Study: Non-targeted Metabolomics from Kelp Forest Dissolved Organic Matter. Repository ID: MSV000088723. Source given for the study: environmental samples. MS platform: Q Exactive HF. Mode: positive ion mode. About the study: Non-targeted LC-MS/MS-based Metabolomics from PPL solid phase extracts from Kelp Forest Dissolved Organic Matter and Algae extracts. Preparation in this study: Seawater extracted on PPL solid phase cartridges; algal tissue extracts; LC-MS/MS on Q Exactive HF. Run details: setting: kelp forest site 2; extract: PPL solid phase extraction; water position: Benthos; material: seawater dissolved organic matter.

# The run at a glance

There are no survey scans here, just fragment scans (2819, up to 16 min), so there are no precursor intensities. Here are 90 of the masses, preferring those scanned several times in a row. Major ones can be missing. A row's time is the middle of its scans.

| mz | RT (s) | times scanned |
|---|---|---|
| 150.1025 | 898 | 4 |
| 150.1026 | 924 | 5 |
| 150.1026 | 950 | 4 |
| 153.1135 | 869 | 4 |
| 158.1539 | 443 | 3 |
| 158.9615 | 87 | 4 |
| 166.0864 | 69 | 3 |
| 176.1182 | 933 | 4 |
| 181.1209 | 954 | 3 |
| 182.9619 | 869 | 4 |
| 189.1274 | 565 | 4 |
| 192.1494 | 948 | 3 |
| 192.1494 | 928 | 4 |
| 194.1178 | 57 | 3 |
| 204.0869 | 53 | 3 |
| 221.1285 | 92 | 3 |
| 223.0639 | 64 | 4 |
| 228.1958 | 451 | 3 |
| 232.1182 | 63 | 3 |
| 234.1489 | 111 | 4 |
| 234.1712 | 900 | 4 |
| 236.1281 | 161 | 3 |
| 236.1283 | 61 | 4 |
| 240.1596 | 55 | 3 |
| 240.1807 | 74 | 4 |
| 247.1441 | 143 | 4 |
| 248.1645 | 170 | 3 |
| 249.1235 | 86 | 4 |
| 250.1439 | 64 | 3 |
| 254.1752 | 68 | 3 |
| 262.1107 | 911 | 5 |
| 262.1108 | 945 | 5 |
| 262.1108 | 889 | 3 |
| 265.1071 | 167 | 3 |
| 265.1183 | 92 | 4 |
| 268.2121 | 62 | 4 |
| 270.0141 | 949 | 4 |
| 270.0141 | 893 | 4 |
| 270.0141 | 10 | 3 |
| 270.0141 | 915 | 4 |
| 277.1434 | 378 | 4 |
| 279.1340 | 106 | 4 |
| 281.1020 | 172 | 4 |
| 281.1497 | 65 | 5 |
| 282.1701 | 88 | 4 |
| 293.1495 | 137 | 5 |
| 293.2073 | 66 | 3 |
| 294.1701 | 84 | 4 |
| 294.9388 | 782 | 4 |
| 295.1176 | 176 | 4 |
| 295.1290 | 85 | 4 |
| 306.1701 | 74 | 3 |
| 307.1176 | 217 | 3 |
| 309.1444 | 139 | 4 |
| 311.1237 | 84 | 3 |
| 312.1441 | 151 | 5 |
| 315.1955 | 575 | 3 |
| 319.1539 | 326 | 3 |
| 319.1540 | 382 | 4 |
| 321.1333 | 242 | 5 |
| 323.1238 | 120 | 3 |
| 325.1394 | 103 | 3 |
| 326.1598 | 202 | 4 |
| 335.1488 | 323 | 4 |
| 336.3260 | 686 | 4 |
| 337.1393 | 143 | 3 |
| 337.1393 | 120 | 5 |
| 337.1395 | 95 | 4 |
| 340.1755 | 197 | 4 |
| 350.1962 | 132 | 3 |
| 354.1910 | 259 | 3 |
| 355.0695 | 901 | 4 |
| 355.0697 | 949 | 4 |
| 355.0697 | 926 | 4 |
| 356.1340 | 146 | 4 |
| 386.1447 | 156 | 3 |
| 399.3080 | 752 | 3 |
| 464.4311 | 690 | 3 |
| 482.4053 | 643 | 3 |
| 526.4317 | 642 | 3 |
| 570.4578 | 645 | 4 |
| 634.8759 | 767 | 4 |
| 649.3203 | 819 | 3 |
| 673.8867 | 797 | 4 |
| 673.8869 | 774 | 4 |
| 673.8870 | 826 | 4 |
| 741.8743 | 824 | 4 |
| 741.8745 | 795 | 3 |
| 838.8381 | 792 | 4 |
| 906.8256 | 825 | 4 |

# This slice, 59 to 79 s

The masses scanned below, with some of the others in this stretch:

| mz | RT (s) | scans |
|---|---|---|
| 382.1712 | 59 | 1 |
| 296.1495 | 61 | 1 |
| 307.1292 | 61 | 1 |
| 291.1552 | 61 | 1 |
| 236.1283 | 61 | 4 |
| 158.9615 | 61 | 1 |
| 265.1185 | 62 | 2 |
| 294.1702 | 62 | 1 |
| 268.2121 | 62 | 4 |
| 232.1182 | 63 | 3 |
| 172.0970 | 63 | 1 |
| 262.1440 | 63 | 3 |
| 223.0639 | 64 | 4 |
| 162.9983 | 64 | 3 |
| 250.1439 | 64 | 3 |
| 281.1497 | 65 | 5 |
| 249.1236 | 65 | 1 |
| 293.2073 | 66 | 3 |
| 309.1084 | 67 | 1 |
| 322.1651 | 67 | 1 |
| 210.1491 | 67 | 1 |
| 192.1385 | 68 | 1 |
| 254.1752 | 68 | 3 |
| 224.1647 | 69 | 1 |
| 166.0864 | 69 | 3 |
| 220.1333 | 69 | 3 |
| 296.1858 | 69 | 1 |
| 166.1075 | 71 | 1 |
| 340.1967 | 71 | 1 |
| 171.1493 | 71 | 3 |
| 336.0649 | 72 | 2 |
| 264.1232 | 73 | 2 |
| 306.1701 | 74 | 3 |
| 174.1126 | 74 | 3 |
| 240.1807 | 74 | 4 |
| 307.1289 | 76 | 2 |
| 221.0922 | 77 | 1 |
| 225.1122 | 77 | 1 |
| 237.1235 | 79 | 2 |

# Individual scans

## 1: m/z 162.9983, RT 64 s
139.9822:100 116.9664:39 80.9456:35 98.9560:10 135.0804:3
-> Likely inorganic or metal-containing ion. Estimated probability 0.80.

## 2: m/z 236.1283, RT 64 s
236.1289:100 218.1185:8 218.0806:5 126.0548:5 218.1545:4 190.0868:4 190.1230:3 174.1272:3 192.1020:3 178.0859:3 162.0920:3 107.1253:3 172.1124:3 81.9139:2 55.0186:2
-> Likely formula C13H17NO3 ([M+H]+, ion C13H18NO3+). Estimated probability 0.72.
Peak assignments:
  55.0186 = C3H3O+
  126.0548 = C6H8NO2+
  162.0920 = C10H12NO+ loss of C3H6O2
  172.1124 = C12H14N+ loss of CH2O2 + H2O
  174.1272 = C12H16N+ loss of CH2O3
  178.0859 = C10H12NO2+ loss of C3H6O
  190.0868 = C11H12NO2+ loss of C2H6O
  190.1230 = C12H16NO+ loss of CH2O2
  192.1020 = C11H14NO2+ loss of C2H4O
  218.1185 = C13H16NO2+ loss of H2O
  236.1289 = precursor

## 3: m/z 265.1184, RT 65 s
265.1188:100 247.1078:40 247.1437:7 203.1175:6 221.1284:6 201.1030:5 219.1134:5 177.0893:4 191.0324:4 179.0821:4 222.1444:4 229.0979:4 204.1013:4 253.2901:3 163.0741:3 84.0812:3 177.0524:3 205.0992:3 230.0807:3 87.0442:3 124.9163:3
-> Likely formula C13H16N2O4 ([M+H]+, ion C13H17N2O4+). Estimated probability 0.89.
Possible structures for C13H16N2O4 [M+H]+ (probability):
  2-(4-methylpiperidin-1-yl)-5-nitrobenzoic acid, CC1CCN(c2ccc([N+](=O)[O-])cc2C(=O)O)CC1: 0.14
  other: 0.86
Peak assignments:
  84.0812 = C5H10N+
  87.0442 = C4H7O2+
  179.0821 = C9H11N2O2+ loss of C4H6O2
  201.1030 = C12H13N2O+ loss of CH2O2 + H2O
  203.1175 = C12H15N2O+ loss of CH2O3
  219.1134 = C12H15N2O2+ loss of CH2O2
  221.1284 = C12H17N2O2+ loss of CO2
  229.0979 = C13H13N2O2+ loss of 2 H2O
  247.1078 = C13H15N2O3+ loss of H2O
  265.1188 = precursor

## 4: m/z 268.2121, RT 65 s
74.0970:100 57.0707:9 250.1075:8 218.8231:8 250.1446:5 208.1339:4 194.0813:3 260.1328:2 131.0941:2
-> Tentative composition C12H30NO5+. Estimated probability 0.58.
Peak assignments:
  57.0707 = C4H9+

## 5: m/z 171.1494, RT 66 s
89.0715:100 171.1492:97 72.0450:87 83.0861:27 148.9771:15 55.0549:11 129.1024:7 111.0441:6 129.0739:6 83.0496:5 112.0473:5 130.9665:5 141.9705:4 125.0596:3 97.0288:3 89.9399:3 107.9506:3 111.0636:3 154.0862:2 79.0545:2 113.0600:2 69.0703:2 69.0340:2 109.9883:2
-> Likely formula C9H18N2O ([M+H]+, ion C9H19N2O+). Estimated probability 0.88.
Possible structures for C9H18N2O [M+H]+ (probability):
  3-Cyclohexyl-1,1-dimethylurea, CN(C)C(=O)NC1CCCCC1: 0.14
  other: 0.86
Peak assignments:
  55.0549 = C4H7+
  72.0450 = C3H6NO+ loss of C6H13N
  83.0496 = C5H7O+ loss of C4H12N2
  83.0861 = C6H11+ loss of C3H8N2O
  89.0715 = C3H9N2O+ loss of C6H10
  129.1024 = C6H13N2O+ loss of C3H6
  171.1492 = precursor

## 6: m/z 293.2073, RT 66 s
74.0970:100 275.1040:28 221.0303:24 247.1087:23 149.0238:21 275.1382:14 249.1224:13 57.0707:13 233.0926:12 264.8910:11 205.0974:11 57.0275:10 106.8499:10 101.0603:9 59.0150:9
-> Tentative composition C13H29N2O5+. This ion alone may not settle the call.

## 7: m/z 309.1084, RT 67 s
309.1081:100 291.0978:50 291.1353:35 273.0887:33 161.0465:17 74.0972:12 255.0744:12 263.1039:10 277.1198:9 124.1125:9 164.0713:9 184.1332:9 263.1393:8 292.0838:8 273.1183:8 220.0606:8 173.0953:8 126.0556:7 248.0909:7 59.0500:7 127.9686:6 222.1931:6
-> Tentative composition C14H17N2O6+. Estimated probability 0.64.
Peak assignments:
  59.0500 = C3H7O+
  74.0972 = C4H12N+
  124.1125 = C8H14N+
  126.0556 = C6H8NO2+
  164.0713 = C9H10NO2+
  220.0606 = C11H10NO4+ loss of C3H7NO2
  255.0744 = C11H13NO6+•
  263.1039 = C13H15N2O4+ loss of CH2O2
  273.0887 = C14H13N2O4+ loss of 2 H2O
  291.0978 = C14H15N2O5+ loss of H2O
  309.1081 = precursor

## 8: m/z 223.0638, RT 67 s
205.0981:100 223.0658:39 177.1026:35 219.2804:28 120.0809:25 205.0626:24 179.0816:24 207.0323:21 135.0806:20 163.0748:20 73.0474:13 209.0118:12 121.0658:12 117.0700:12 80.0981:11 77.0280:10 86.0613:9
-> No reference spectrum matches. Formula: undetermined. Fragments with one fitting formula: 135.0806 C9H11O+, 120.0809 C8H10N+, 117.0700 C9H9+.

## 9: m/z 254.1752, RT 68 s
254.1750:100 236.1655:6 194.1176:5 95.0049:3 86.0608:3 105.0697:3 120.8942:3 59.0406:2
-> Likely formula C14H23NO3 ([M+H]+, ion C14H24NO3+). Estimated probability 0.85.
Possible structures for C14H23NO3 [M+H]+ (probability):
  1-(2,5-dimethoxyphenyl)-2-(propan-2-ylamino)propan-1-ol, COc1ccc(OC)c(C(O)C(C)NC(C)C)c1: 0.28
  COc1cccc(C(O)CN(C)C)c1OC(C)C: 0.03
  other: 0.69
Peak assignments:
  86.0608 = C4H8NO+
  105.0697 = C8H9+
  194.1176 = C11H16NO2+ loss of C3H8O
  236.1655 = C14H22NO2+ loss of H2O
  254.1750 = precursor

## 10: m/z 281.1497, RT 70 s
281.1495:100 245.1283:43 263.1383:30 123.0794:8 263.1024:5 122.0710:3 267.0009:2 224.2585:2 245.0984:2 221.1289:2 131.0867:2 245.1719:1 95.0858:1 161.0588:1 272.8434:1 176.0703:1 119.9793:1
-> Ion formula C14H21N2O4+; adduct and structure open.

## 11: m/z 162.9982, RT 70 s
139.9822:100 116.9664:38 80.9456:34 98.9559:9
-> Likely inorganic or metal-containing ion. Estimated probability 0.80.

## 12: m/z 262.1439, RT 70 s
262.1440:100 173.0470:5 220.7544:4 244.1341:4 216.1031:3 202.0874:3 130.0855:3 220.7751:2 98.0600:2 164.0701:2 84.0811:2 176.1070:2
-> Tentative composition C15H20NO3+. Estimated probability 0.73.
Possible structures for C15H19NO3 [M+H]+ (probability):
  CCN(CC)c1ccc2c(C)c(CO)c(=O)oc2c1: 0.14
  other: 0.86
Peak assignments:
  84.0811 = C5H10N+
  98.0600 = C5H8NO+
  164.0701 = C9H10NO2+ loss of C6H10O
  173.0470 = C10H7NO2+•
  176.1070 = C11H14NO+ loss of C4H6O2
  202.0874 = C12H12NO2+ loss of C3H8O
  216.1031 = C13H14NO2+ loss of C2H6O
  244.1341 = C15H18NO2+ loss of H2O
  262.1440 = precursor

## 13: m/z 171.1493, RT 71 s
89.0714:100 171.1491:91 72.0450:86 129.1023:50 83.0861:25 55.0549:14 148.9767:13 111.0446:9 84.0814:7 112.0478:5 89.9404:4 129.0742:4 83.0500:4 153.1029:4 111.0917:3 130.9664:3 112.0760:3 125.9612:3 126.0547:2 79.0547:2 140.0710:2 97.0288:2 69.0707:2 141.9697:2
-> Likely formula C9H18N2O ([M+H]+, ion C9H19N2O+). Estimated probability 0.87.
Possible structures for C9H18N2O [M+H]+ (probability):
  3-Cyclohexyl-1,1-dimethylurea, CN(C)C(=O)NC1CCCCC1: 0.14
  other: 0.86
Peak assignments:
  55.0549 = C4H7+
  72.0450 = C3H6NO+ loss of C6H13N
  83.0861 = C6H11+ loss of C3H8N2O
  84.0814 = C5H10N+ loss of C4H9NO
  89.0714 = C3H9N2O+ loss of C6H10
  129.1023 = C6H13N2O+ loss of C3H6
  171.1491 = precursor

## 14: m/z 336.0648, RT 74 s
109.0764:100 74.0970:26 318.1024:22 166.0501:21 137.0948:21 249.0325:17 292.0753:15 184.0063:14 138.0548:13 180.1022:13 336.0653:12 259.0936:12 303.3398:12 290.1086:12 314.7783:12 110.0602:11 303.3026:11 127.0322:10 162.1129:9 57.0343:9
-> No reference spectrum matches. Ranked ion formulas (unconfirmed): C14H14N3O5S+, score 0.54. If right, neutral C14H13N3O5S, [M+H]+. Under C14H14N3O5S+: fragment formulas: 292.0753 C13H14N3O3S+, 184.0063 C7H6NO3S+, 166.0501 C8H8NO3+, 138.0548 C7H8NO2+, 127.0322 C5H7N2S+, 110.0602 C6H8NO+, 109.0764 C6H9N2+, 57.0343 C3H5O+. Precursor loses CO2 to 292.0753.

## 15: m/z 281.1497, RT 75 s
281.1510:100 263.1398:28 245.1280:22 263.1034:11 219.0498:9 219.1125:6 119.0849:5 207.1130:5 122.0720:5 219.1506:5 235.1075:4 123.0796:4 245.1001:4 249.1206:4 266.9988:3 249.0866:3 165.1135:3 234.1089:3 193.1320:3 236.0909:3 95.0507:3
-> Tentative composition C14H21N2O4+.

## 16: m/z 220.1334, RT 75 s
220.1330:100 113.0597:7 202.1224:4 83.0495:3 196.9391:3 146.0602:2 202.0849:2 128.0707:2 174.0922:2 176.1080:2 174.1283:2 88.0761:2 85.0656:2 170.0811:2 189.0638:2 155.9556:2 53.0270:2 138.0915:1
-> Likely formula C13H17NO2 ([M+H]+, ion C13H18NO2+). Estimated probability 0.77.
Possible structures for C13H17NO2 [M+H]+ (probability):
  N-(4-methylphenyl)-5-oxohexanamide, CC(=O)CCCC(=O)Nc1ccc(C)cc1: 0.31
  Fuzanin D, Cc1cccnc1C=CC=CC(O)C(C)O: 0.12
  N-benzyl-5-oxohexanamide, CC(=O)CCCC(=O)NCc1ccccc1: 0.06
  N-[4-(2-hydroxyethyl)phenyl]-2-methylbut-2-enamide, CC=C(C)C(=O)Nc1ccc(CCO)cc1: 0.05
  N-[4-(2-hydroxyethyl)phenyl]-3-methylbut-2-enamide, CC(C)=CC(=O)Nc1ccc(CCO)cc1: 0.04
  other: 0.42
Peak assignments:
  83.0495 = C5H7O+
  85.0656 = C5H9O+
  88.0761 = C4H10NO+
  113.0597 = C6H9O2+
  128.0707 = C6H10NO2+ loss of C7H8
  138.0915 = C8H12NO+ loss of C5H6O
  146.0602 = C9H8NO+ loss of C4H10O
  174.0922 = C11H12NO+ loss of C2H6O
  174.1283 = C12H16N+ loss of CH2O2
  176.1080 = C11H14NO+ loss of C2H4O
  202.1224 = C13H16NO+ loss of H2O
  220.1330 = precursor

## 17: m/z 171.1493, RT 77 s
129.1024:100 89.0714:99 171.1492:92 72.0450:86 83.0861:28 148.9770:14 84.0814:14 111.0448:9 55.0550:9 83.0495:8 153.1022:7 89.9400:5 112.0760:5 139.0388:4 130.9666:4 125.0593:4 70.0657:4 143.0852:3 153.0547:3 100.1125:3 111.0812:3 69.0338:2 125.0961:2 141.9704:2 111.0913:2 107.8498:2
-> Likely formula C9H18N2O ([M+H]+, ion C9H19N2O+). Estimated probability 0.85.
Possible structures for C9H18N2O [M+H]+ (probability):
  3-Cyclohexyl-1,1-dimethylurea, CN(C)C(=O)NC1CCCCC1: 0.13
  other: 0.87
Peak assignments:
  55.0550 = C4H7+
  72.0450 = C3H6NO+ loss of C6H13N
  83.0495 = C5H7O+ loss of C4H12N2
  83.0861 = C6H11+ loss of C3H8N2O
  84.0814 = C5H10N+ loss of C4H9NO
  89.0714 = C3H9N2O+ loss of C6H10
  112.0760 = C6H10NO+ loss of C3H9N
  129.1024 = C6H13N2O+ loss of C3H6
  171.1492 = precursor

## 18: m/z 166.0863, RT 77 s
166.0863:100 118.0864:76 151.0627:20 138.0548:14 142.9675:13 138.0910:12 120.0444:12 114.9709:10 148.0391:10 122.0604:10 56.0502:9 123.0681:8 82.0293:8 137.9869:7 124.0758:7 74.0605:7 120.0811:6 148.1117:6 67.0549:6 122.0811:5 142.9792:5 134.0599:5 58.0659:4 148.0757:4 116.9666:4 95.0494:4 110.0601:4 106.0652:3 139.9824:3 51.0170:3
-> Ion formula C9H12NO2+; adduct and structure open.

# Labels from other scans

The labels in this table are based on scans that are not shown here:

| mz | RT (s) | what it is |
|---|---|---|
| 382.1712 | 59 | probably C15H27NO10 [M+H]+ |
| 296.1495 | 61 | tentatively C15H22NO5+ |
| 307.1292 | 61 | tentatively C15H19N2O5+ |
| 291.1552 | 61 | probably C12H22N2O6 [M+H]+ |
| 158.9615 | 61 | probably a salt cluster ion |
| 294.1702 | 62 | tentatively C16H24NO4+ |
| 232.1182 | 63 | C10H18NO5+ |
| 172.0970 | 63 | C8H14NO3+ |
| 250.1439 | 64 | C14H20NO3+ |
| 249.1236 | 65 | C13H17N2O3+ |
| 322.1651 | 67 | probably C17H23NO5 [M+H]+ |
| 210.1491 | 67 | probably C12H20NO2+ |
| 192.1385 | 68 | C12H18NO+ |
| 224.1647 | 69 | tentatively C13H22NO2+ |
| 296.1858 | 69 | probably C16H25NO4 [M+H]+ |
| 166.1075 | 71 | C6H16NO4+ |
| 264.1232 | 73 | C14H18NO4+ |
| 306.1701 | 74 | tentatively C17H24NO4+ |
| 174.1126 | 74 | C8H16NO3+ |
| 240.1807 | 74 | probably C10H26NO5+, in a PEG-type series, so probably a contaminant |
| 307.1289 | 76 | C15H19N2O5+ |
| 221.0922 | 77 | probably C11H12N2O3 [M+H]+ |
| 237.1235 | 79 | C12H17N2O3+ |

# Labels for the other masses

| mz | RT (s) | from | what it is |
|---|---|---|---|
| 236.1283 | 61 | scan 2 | probably C13H17NO3 [M+H]+ |
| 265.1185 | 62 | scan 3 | probably C13H16N2O4 [M+H]+ |
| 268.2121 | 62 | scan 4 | tentatively C12H30NO5+ |
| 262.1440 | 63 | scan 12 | tentatively C15H20NO3+ |
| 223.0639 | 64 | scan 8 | unknown |
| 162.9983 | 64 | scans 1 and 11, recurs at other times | probably an inorganic or metal-containing ion (perhaps background, or a peak's tail) |
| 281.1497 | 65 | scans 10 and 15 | probably C14H21N2O4+ |
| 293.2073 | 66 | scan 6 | tentatively C13H29N2O5+ |
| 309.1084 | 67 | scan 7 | tentatively C14H17N2O6+ |
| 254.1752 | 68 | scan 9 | probably C14H23NO3 [M+H]+ |
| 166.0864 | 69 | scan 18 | probably C9H12NO2+ |
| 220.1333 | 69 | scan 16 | probably C13H17NO2 [M+H]+ |
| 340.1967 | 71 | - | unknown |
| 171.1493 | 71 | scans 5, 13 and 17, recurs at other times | probably C9H18N2O [M+H]+ (perhaps background, or a peak's tail) |
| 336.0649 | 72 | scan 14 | unknown |
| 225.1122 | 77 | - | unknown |